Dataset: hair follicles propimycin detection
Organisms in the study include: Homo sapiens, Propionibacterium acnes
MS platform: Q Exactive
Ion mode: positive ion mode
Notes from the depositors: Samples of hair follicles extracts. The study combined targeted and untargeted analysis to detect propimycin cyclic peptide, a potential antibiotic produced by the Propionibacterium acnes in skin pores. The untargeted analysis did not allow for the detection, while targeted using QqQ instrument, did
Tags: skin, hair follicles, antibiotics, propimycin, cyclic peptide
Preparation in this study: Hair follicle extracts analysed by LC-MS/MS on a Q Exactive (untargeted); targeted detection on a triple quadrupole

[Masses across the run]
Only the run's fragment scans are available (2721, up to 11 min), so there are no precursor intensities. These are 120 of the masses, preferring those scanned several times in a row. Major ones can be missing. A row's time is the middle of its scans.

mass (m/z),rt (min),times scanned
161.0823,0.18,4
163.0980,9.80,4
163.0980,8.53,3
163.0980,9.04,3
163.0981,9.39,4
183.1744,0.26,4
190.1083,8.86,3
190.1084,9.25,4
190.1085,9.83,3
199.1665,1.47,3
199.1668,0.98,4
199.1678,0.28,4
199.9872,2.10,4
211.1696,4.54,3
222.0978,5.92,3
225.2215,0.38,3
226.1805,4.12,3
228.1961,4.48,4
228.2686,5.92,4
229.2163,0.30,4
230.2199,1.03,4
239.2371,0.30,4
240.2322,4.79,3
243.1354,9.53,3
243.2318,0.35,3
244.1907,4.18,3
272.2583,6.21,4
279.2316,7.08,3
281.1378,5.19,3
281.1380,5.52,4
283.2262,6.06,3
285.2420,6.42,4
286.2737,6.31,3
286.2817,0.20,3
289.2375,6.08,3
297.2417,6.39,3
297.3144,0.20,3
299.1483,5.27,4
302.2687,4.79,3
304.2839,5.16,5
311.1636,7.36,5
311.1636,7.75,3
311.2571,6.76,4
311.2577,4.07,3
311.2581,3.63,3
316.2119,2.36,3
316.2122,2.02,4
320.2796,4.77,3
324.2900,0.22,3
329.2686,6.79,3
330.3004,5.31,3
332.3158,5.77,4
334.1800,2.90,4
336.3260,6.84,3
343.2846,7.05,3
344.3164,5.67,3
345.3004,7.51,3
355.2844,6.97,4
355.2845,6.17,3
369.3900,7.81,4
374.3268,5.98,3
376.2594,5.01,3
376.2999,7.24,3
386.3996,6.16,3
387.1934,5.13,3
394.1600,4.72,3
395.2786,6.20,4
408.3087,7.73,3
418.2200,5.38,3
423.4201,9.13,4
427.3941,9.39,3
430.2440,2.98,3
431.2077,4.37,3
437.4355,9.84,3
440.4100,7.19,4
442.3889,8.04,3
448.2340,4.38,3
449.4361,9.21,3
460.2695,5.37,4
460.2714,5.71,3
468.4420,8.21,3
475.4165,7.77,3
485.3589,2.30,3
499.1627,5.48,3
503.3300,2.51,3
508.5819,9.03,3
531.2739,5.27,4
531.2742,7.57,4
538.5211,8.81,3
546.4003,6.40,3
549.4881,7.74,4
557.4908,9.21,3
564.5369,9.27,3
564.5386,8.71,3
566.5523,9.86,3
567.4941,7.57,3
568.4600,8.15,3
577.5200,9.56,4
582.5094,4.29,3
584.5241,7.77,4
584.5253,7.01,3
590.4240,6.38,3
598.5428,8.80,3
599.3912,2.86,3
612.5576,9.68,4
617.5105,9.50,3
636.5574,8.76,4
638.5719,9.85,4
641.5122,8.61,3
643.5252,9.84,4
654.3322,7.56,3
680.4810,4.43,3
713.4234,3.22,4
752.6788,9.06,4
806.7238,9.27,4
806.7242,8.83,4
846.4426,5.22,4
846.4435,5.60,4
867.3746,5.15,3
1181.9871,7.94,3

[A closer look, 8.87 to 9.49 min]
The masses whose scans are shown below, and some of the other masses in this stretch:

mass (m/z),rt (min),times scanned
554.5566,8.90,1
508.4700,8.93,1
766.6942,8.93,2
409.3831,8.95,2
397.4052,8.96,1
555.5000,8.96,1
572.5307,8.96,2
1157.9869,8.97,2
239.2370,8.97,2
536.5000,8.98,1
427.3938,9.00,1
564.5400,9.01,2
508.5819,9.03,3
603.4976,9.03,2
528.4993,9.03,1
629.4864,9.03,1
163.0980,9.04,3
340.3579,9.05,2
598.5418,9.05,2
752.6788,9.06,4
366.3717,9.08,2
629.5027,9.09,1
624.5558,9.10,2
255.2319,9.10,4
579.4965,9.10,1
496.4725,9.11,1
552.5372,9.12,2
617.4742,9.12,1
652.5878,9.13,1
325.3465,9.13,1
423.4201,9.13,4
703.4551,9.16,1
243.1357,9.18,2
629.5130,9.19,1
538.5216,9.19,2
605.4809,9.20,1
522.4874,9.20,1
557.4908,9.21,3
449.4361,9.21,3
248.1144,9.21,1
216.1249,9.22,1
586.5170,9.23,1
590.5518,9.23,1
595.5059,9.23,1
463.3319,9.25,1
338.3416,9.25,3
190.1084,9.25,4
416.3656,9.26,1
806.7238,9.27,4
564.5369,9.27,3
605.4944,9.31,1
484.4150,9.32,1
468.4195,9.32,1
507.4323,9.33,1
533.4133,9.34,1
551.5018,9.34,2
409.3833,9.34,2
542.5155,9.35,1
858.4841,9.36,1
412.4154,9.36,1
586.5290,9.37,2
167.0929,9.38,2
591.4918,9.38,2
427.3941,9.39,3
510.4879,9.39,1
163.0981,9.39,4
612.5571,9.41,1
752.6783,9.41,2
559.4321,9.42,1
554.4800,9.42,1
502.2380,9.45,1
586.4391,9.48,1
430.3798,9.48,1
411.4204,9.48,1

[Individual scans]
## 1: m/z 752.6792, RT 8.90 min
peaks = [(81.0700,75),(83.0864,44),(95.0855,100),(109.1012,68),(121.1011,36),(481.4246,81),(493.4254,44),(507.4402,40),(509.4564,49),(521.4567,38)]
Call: triacylglycerol; TG 43:1; C46H86O6; [M+NH4]+.
Annotated peaks:
  521.4567 C33H61O4+
  509.4564 C32H61O4+
  507.4402 C32H59O4+
  493.4254 C31H57O4+
  481.4246 C30H57O4+
  109.1012 C8H13+
  95.0855 C7H11+
  83.0864 C6H11+
  81.0700 C6H9+

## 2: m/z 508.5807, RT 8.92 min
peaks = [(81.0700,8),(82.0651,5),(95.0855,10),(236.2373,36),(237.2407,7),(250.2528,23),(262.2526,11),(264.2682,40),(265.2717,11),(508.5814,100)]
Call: Best ion formula, uncertain: C35H74N+.

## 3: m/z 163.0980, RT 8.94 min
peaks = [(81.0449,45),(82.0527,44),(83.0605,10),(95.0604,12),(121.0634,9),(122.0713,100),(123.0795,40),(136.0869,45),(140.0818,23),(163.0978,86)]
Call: Composition C8H11N4+; not identified further. Estimated probability 1.00.
Annotated peaks:
  163.0978 C8H11N4+ (precursor)
  136.0869 C7H10N3+ loss of HCN
  123.0795 C6H9N3+•
  122.0713 C6H8N3+ loss of C2H3N
  95.0604 C5H7N2+ loss of C3H4N2
  83.0605 C4H7N2+ loss of C4H4N2
  81.0449 C4H5N2+ loss of C4H6N2

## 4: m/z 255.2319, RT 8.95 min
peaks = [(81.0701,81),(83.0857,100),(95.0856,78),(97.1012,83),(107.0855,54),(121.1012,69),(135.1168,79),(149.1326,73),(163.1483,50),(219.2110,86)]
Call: Composition C16H31O2+; not identified further. Estimated probability 1.00. Likely class: Fatty Acyls.
Annotated peaks:
  219.2110 C16H27+ loss of 2 H2O
  107.0855 C8H11+
  97.1012 C7H13+
  95.0856 C7H11+
  83.0857 C6H11+
  81.0701 C6H9+

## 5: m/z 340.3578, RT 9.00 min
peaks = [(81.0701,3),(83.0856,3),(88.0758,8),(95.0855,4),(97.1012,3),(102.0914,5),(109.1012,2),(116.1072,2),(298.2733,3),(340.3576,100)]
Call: [M+H]+ of C22H45NO; a weak lead is Docosanamide, CCCCCCCCCCCCCCCCCCCCCC(N)=O or something close to it. Estimated probability 0.52.
Annotated peaks:
  340.3576 C22H46NO+ (precursor)
  116.1072 C6H14NO+
  109.1012 C8H13+
  102.0914 C5H12NO+
  97.1012 C7H13+
  95.0855 C7H11+
  88.0758 C4H10NO+
  83.0856 C6H11+
  81.0701 C6H9+

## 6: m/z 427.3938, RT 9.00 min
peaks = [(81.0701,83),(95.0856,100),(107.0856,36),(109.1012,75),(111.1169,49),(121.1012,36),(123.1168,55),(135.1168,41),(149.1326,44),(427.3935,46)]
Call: Ion C30H51O+, likely [M+H]+ of C30H50O; structure open. Estimated probability 0.94. Likely class: Prenol lipids.
Annotated peaks:
  427.3935 C30H51O+ (precursor)
  111.1169 C8H15+
  109.1012 C8H13+
  107.0856 C8H11+
  95.0856 C7H11+
  81.0701 C6H9+
Ranked candidates for C30H50O [M+H]+:
  Friedelin, CC1C(=O)CCC2C1(C)CCC1C2(C)CCC2(C)C3CC(C)(C)CCC3(C)CCC12C (48%)
  Germanicol, CC1(C)C=C2C3CCC4C5(C)CCC(O)C(C)(C)C5CCC4(C)C3(C)CCC2(C)CC1 (8%)
  CC1C(=O)CCC2C1(C)CCC1(C)C3(C)CCC4(C)CCC(C)(C)CC4C3CCC21C (5%)
  CC1CC(C)(C)CC2C1CCC1(C)C3CCC4(C)C(C)C(=O)CCC4C3(C)CCC21C (3%)
  other (36%)

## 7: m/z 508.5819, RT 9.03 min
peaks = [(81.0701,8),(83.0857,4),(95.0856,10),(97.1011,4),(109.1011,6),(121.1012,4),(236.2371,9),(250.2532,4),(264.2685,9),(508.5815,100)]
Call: Ion C35H74N+, likely [M+H]+ of C35H73N; structure open.

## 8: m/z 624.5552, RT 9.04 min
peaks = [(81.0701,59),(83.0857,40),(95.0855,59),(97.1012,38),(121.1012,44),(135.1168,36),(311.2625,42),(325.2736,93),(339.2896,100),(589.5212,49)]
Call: Composition C38H74NO5+; not identified further. Estimated probability 1.00. Likely class: Glycerolipids.
Annotated peaks:
  589.5212 C38H69O4+ loss of H2O + NH3
  339.2896 C21H39O3+
  325.2736 C20H37O3+
  311.2625 C22H33N+•
  97.1012 C7H13+
  95.0855 C7H11+
  83.0857 C6H11+
  81.0701 C6H9+

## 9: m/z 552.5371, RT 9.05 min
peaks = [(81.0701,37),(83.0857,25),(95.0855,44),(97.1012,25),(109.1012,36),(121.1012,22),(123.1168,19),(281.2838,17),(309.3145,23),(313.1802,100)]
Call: Small ions: 109.1012 C8H13+, 97.1012 C7H13+, 95.0855 C7H11+, 83.0857 C6H11+, 81.0701 C6H9+.

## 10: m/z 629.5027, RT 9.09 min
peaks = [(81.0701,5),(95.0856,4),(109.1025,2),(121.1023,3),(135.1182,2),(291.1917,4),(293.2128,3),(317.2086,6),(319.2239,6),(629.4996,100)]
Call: Small ions: 95.0856 C7H11+, 81.0701 C6H9+.

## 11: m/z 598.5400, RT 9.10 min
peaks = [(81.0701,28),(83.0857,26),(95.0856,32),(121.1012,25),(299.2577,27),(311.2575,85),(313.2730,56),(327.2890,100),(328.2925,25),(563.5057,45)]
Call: diacylglycerol; DG 33:1; C36H68O5; [M+NH4]+.
Annotated peaks:
  563.5057 C36H67O4+ loss of H2O + NH3
  327.2890 C20H39O3+
  313.2730 C19H37O3+
  311.2575 C19H35O3+
  299.2577 C18H35O3+
  95.0856 C7H11+
  83.0857 C6H11+
  81.0701 C6H9+

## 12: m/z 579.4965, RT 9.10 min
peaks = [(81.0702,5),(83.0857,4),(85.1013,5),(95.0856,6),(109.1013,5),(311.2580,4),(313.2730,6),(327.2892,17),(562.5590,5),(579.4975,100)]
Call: Best ion formula, uncertain: C36H67O5+.
Annotated peaks:
  579.4975 C36H67O5+ (precursor)
  327.2892 C20H39O3+
  313.2730 C19H37O3+
  311.2580 C19H35O3+
  109.1013 C8H13+
  95.0856 C7H11+
  85.1013 C6H13+
  83.0857 C6H11+
  81.0702 C6H9+

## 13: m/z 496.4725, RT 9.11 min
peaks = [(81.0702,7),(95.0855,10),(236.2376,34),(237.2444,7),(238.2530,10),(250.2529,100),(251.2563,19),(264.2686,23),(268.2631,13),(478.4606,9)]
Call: Ion C31H62NO3+, likely [M+H]+ of C31H61NO3; structure open. Estimated probability 0.97. Likely class: Sphingolipids.
Annotated peaks:
  478.4606 C31H60NO2+ loss of H2O
  268.2631 C17H34NO+
  264.2686 C18H34N+
  250.2529 C17H32N+
  238.2530 C16H32N+
  236.2376 C16H30N+
  95.0855 C7H11+
  81.0702 C6H9+

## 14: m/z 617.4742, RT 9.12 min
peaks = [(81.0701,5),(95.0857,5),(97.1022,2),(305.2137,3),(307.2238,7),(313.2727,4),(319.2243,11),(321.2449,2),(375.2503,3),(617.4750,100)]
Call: Best ion formula, uncertain: C36H66NaO6+.
Annotated peaks:
  617.4750 C36H66NaO6+ (precursor)
  375.2503 C21H36NaO4+
  319.2243 C18H32NaO3+
  313.2727 C19H37O3+
  307.2238 C17H32NaO3+
  95.0857 C7H11+
  81.0701 C6H9+

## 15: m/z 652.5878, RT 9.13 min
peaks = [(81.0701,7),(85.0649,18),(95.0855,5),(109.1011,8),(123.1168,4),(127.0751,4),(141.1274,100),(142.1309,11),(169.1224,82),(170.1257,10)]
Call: Ranked ion formulas (unconfirmed): C40H78NO5+ 0.80. The first would be C40H74O5 as [M+NH4]+. Under C40H78NO5+: fragments: 169.1224 C10H17O2+, 141.1274 C9H17O+, 127.0751 C7H11O2+, 109.1011 C8H13+, 95.0855 C7H11+, 85.0649 C5H9O+, 81.0701 C6H9+.

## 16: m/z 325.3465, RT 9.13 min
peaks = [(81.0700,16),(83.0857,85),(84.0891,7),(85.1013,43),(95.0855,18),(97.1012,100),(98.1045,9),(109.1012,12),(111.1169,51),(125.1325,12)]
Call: Tentatively the lipid FOH 22:1 (C22H44O, [M+H]+). Estimated probability 0.53.
Annotated peaks:
  125.1325 C9H17+
  111.1169 C8H15+
  109.1012 C8H13+
  97.1012 C7H13+
  95.0855 C7H11+
  85.1013 C6H13+
  83.0857 C6H11+
  81.0700 C6H9+

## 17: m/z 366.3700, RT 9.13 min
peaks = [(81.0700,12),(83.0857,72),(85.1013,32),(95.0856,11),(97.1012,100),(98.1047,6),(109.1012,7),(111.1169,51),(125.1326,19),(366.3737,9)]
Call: Best ion formula, uncertain: C24H48NO+. Estimated probability 0.79.
Annotated peaks:
  366.3737 C24H48NO+ (precursor)
  125.1326 C9H17+
  111.1169 C8H15+
  109.1012 C8H13+
  97.1012 C7H13+
  95.0856 C7H11+
  85.1013 C6H13+
  83.0857 C6H11+
  81.0700 C6H9+

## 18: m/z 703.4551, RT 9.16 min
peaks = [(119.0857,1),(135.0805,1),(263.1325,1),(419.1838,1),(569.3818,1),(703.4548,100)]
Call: Ion C42H64NaO7+, likely [M+Na]+ of C42H64O7; structure open. Estimated probability 0.84.
Annotated peaks:
  703.4548 C42H64NaO7+ (precursor)
  419.1838 C24H28NaO5+
  135.0805 C9H11O+
  119.0857 C9H11+
Ranked candidates for C42H64O7 [M+Na]+:
  CCCCCCCCCCCCCCCCCC(=O)OCC(O)C1OC(c2ccc(C)c(C)c2)OC2COC(c3ccc(C)c(C)c3)OC21 (49%)
  CCCCCCCCCCCCCCCCCC(=O)OCC(O)C1OC(c2ccc(CC)cc2)OC2COC(c3ccc(CC)cc3)OC21 (in silico) (3%)
  other (48%)

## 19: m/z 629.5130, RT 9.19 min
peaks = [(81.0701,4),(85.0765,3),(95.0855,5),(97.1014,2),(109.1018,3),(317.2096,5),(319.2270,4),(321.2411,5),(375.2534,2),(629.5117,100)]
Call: Best ion formula, uncertain: C38H70NaO5+.
Annotated peaks:
  629.5117 C38H70NaO5+ (precursor)
  319.2270 C20H31O3+
  109.1018 C8H13+
  97.1014 C7H13+
  95.0855 C7H11+
  81.0701 C6H9+

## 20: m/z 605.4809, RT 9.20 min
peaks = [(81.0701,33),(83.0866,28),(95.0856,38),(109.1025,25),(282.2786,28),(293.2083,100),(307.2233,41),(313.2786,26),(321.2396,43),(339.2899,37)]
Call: Small ions: 95.0856 C7H11+, 81.0701 C6H9+.

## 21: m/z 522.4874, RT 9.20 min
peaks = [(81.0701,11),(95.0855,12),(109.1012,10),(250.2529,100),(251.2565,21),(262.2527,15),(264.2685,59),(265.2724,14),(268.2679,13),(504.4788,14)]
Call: [M+H]+ of Cer 33:2;O2, C33H63NO3 (rule-based lipid annotation).
Annotated peaks:
  504.4788 C33H62NO2+ loss of H2O
  264.2685 C18H34N+
  262.2527 C18H32N+
  250.2529 C17H32N+
  109.1012 C8H13+
  95.0855 C7H11+
  81.0701 C6H9+

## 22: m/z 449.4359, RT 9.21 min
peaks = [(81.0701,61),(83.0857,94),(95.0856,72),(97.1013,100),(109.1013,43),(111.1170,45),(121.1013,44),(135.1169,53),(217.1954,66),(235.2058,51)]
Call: Ranked ion formulas (unconfirmed): C30H57O2+ 0.85. Under C30H57O2+: peaks explained: 235.2058 C16H27O+, 217.1954 C16H25+, 111.1170 C8H15+, 109.1013 C8H13+, 97.1013 C7H13+, 95.0856 C7H11+, 83.0857 C6H11+, 81.0701 C6H9+.

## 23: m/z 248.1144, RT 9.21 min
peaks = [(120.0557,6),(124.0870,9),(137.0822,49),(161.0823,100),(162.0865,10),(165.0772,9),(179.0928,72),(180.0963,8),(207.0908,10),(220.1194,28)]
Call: Best ion formula, uncertain: C11H14N5O2+. Estimated probability 0.61.
Annotated peaks:
  220.1194 C10H14N5O+ loss of CO
  179.0928 C8H11N4O+ loss of C3H3NO
  165.0772 C7H9N4O+ loss of C4H5NO
  161.0823 C8H9N4+ loss of C3H5NO2
  137.0822 C6H9N4+
  124.0870 C6H10N3+
  120.0557 C6H6N3+

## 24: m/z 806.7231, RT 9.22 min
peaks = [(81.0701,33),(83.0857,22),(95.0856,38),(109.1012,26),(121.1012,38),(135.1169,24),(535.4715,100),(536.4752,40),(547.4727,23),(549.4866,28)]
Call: Level 3: TG 47:2 | C50H92O6 | [M+NH4]+.
Annotated peaks:
  549.4866 C35H65O4+
  547.4727 C35H63O4+
  535.4715 C34H63O4+
  109.1012 C8H13+
  95.0856 C7H11+
  83.0857 C6H11+
  81.0701 C6H9+

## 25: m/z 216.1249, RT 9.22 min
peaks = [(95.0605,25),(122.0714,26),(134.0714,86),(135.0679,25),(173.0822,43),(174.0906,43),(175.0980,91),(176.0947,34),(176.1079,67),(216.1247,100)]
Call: Best ion formula, uncertain: C11H14N5+. This spectrum alone may not be enough to confirm it. Estimated probability 0.76.
Annotated peaks:
  216.1247 C11H14N5+ (precursor)
  175.0980 C9H11N4+ loss of C2H3N
  174.0906 C9H10N4+•
  173.0822 C9H9N4+ loss of C2H5N
  134.0714 C7H8N3+ loss of C4H6N2
  122.0714 C6H8N3+ loss of C5H6N2
  95.0605 C5H7N2+

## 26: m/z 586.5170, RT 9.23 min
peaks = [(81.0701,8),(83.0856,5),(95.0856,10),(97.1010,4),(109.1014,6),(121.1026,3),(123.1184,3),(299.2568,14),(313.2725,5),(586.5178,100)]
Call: Small ions: 109.1014 C8H13+, 97.1010 C7H13+, 95.0856 C7H11+, 83.0856 C6H11+, 81.0701 C6H9+. Ranked ion formulas (unconfirmed): C38H68NO3+ 0.22.

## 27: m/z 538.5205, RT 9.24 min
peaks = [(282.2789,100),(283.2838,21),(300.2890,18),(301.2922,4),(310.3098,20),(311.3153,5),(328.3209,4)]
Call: Ion C34H68NO3+, likely [M+H]+ of C34H67NO3; structure open. Estimated probability 0.97. Likely class: Fatty Acyls.
Annotated peaks:
  310.3098 C20H40NO+
  300.2890 C18H38NO2+
  282.2789 C18H36NO+
Ranked candidates for C34H67NO3 [M+H]+:
  2-(hexadecanoylamino)ethyl hexadecanoate, CCCCCCCCCCCCCCCC(=O)NCCOC(=O)CCCCCCCCCCCCCCC (25%)
  N-hexadecanoyl-N-(2-hydroxyethyl)hexadecanamide, CCCCCCCCCCCCCCCC(=O)N(CCO)C(=O)CCCCCCCCCCCCCCC (6%)
  other (69%)

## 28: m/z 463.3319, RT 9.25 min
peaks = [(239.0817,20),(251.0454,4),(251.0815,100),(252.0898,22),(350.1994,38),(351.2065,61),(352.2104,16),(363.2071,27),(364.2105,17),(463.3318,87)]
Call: [M+H]+ of C30H42N2O2; a weak lead is 1,4-bis(octylamino)anthracene-9,10-dione, CCCCCCCCNc1ccc(NCCCCCCCC)c2c1C(=O)c1ccccc1C2=O or something close to it. Estimated probability 0.53. Likely class: Anthracenes.
Annotated peaks:
  463.3318 C30H43N2O2+ (precursor)
  363.2071 C23H27N2O2+
  351.2065 C22H27N2O2+
  350.1994 C22H26N2O2+•
  252.0898 C15H12N2O2+•
  251.0815 C15H11N2O2+
  239.0817 C14H11N2O2+
Ranked candidates for C30H42N2O2 [M+H]+:
  1,4-bis(octylamino)anthracene-9,10-dione, CCCCCCCCNc1ccc(NCCCCCCCC)c2c1C(=O)c1ccccc1C2=O (26%)
  1,4-bis(2-ethylhexylamino)anthracene-9,10-dione, CCCCC(CC)CNc1ccc(NCC(CC)CCCC)c2c1C(=O)c1ccccc1C2=O (26%)
  other (48%)

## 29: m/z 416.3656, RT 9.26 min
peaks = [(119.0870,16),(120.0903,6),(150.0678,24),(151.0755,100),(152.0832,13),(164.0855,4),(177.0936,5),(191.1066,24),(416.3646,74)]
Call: Ranked ion formulas (unconfirmed): C24H51NO2P+ 0.15.

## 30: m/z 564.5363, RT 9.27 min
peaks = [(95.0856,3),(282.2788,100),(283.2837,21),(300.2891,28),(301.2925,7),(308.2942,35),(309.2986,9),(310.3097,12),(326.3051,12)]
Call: Best ion formula, uncertain: C36H70NO3+. Estimated probability 0.59.
Annotated peaks:
  326.3051 C20H40NO2+
  310.3097 C20H40NO+
  308.2942 C20H38NO+
  300.2891 C18H38NO2+
  282.2788 C18H36NO+

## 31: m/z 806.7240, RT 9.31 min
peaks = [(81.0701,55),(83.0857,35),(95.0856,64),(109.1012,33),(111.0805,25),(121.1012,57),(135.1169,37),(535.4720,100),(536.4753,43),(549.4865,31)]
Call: Lipid: TG 47:2 (C50H92O6, [M+NH4]+). Sum composition; the individual chains are not resolved.
Annotated peaks:
  549.4865 C35H65O4+
  535.4720 C34H63O4+
  111.0805 C7H11O+
  109.1012 C8H13+
  95.0856 C7H11+
  83.0857 C6H11+
  81.0701 C6H9+

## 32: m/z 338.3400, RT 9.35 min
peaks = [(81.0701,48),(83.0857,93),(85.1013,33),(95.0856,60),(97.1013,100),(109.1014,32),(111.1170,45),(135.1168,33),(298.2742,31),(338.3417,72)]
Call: Ion C22H44NO+, likely [M+H]+ of C22H43NO; structure open. Estimated probability 0.96. Likely class: Fatty Acyls.
Annotated peaks:
  338.3417 C22H44NO+ (precursor)
  111.1170 C8H15+
  109.1014 C8H13+
  97.1013 C7H13+
  95.0856 C7H11+
  85.1013 C6H13+
  83.0857 C6H11+
  81.0701 C6H9+

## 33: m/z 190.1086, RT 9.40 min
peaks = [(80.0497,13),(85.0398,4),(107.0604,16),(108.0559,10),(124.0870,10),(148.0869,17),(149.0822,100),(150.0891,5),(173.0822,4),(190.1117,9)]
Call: Composition C9H12N5+; not identified further. Estimated probability 0.99.
Annotated peaks:
  173.0822 C9H9N4+ loss of NH3
  149.0822 C7H9N4+ loss of C2H3N
  148.0869 C8H10N3+ loss of CH2N2
  124.0870 C6H10N3+ loss of C3H2N2
  108.0559 C5H6N3+ loss of C4H6N2
  107.0604 C6H7N2+ loss of C3H5N3
  80.0497 C5H6N+

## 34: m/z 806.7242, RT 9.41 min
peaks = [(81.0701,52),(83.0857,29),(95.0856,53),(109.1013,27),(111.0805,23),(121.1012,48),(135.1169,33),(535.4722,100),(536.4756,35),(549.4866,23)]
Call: [M+NH4]+ of TG 47:2, C50H92O6 (rule-based lipid annotation).
Annotated peaks:
  549.4866 C35H65O4+
  535.4722 C34H63O4+
  111.0805 C7H11O+
  109.1013 C8H13+
  95.0856 C7H11+
  83.0857 C6H11+
  81.0701 C6H9+

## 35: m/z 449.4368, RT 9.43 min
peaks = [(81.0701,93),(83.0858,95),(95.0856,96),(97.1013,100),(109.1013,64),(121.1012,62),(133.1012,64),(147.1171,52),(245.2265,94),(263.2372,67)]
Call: Small ions: 147.1171 C11H15+, 133.1012 C10H13+, 109.1013 C8H13+, 97.1013 C7H13+, 95.0856 C7H11+, 83.0858 C6H11+, 81.0701 C6H9+. Ranked ion formulas (unconfirmed): C30H57O2+ 0.46.

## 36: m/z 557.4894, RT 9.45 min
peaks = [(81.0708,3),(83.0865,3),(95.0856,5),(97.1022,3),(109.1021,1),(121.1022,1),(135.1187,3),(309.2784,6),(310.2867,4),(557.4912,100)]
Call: Small ions: 109.1021 C8H13+, 95.0856 C7H11+. Ranked ion formulas (unconfirmed): C32H65N2O5+ 0.27.

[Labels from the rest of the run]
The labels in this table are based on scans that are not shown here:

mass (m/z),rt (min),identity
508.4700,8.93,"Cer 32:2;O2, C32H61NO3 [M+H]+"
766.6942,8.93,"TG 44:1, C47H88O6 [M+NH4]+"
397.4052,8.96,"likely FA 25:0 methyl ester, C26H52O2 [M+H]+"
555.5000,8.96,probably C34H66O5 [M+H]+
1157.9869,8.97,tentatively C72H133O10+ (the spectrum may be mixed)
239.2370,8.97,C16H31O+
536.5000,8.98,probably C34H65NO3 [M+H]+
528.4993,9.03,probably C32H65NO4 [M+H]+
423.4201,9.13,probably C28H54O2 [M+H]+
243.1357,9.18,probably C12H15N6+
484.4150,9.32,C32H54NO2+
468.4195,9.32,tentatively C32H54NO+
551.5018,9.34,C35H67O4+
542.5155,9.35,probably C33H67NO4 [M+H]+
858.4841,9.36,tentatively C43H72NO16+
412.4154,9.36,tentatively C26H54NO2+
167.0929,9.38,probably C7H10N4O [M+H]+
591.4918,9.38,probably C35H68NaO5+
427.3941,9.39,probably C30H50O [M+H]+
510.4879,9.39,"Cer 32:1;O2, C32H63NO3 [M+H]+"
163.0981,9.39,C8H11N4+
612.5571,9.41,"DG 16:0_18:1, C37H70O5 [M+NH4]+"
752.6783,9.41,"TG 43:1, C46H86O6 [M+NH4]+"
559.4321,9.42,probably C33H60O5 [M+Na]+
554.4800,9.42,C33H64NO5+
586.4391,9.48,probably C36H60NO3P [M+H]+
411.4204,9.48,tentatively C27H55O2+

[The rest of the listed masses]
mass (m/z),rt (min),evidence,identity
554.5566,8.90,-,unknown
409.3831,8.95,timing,probably [M+H-H2O]+ of the molecule that gives 427.3938 (C30H50O)
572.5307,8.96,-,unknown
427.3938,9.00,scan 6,probably C30H50O [M+H]+
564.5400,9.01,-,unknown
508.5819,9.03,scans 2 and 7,probably C35H73N [M+H]+
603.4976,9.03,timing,probably [M+Na]+ of the molecule that gives 598.5418 (DG 33:1)
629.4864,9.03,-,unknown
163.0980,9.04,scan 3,C8H11N4+
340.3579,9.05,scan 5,"tentatively Docosanamide or an isomer, C22H45NO [M+H]+, usually a lab contaminant"
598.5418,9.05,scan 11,"DG 33:1, C36H68O5 [M+NH4]+"
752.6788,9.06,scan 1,"TG 43:1, C46H86O6 [M+NH4]+"
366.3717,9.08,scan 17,tentatively C24H48NO+
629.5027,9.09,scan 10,unknown
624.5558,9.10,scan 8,C38H74NO5+
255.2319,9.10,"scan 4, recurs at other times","C16H31O2+ (perhaps background, or a peak's tail)"
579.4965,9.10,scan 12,tentatively C36H67O5+
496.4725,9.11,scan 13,probably C31H61NO3 [M+H]+
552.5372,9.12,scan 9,unknown
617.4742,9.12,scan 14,tentatively C36H66NaO6+
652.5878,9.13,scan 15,unknown
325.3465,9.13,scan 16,"tentatively FOH 22:1, C22H44O [M+H]+"
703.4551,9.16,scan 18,probably C42H64O7 [M+Na]+
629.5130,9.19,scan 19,tentatively C38H70NaO5+
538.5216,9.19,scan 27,probably C34H67NO3 [M+H]+
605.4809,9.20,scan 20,unknown
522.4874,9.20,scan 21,"Cer 33:2;O2, C33H63NO3 [M+H]+"
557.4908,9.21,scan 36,unknown
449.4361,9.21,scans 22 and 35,unknown
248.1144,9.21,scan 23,tentatively C11H14N5O2+
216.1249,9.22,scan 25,tentatively C11H14N5+
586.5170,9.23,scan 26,unknown
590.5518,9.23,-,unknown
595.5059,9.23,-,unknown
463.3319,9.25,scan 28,"tentatively 1,4-bis(octylamino)anthracene-9,10-dione or an isomer, C30H42N2O2 [M+H]+, usually a lab contaminant"
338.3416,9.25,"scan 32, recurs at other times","probably C22H43NO [M+H]+ (perhaps background, or a peak's tail)"
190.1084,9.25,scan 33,C9H12N5+
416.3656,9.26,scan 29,unknown
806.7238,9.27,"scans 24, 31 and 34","TG 47:2, C50H92O6 [M+NH4]+"
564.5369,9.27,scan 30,tentatively C36H70NO3+
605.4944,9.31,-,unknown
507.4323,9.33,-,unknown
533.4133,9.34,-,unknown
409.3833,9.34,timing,probably [M+H-H2O]+ of the molecule that gives 427.3941 (C30H50O)
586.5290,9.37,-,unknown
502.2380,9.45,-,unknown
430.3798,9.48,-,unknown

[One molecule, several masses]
- At 9.00 min, 2 masses probably come from one molecule, C30H50O: 427.3938 [M+H]+ and 409.3831 [M+H-H2O]+.
- At 9.05 min, 2 masses probably come from one molecule, DG 33:1 (C36H68O5): 598.5418 [M+NH4]+ and 603.4976 [M+Na]+.
- At 9.39 min, 2 masses probably come from one molecule, C30H50O: 427.3941 [M+H]+ and 409.3833 [M+H-H2O]+.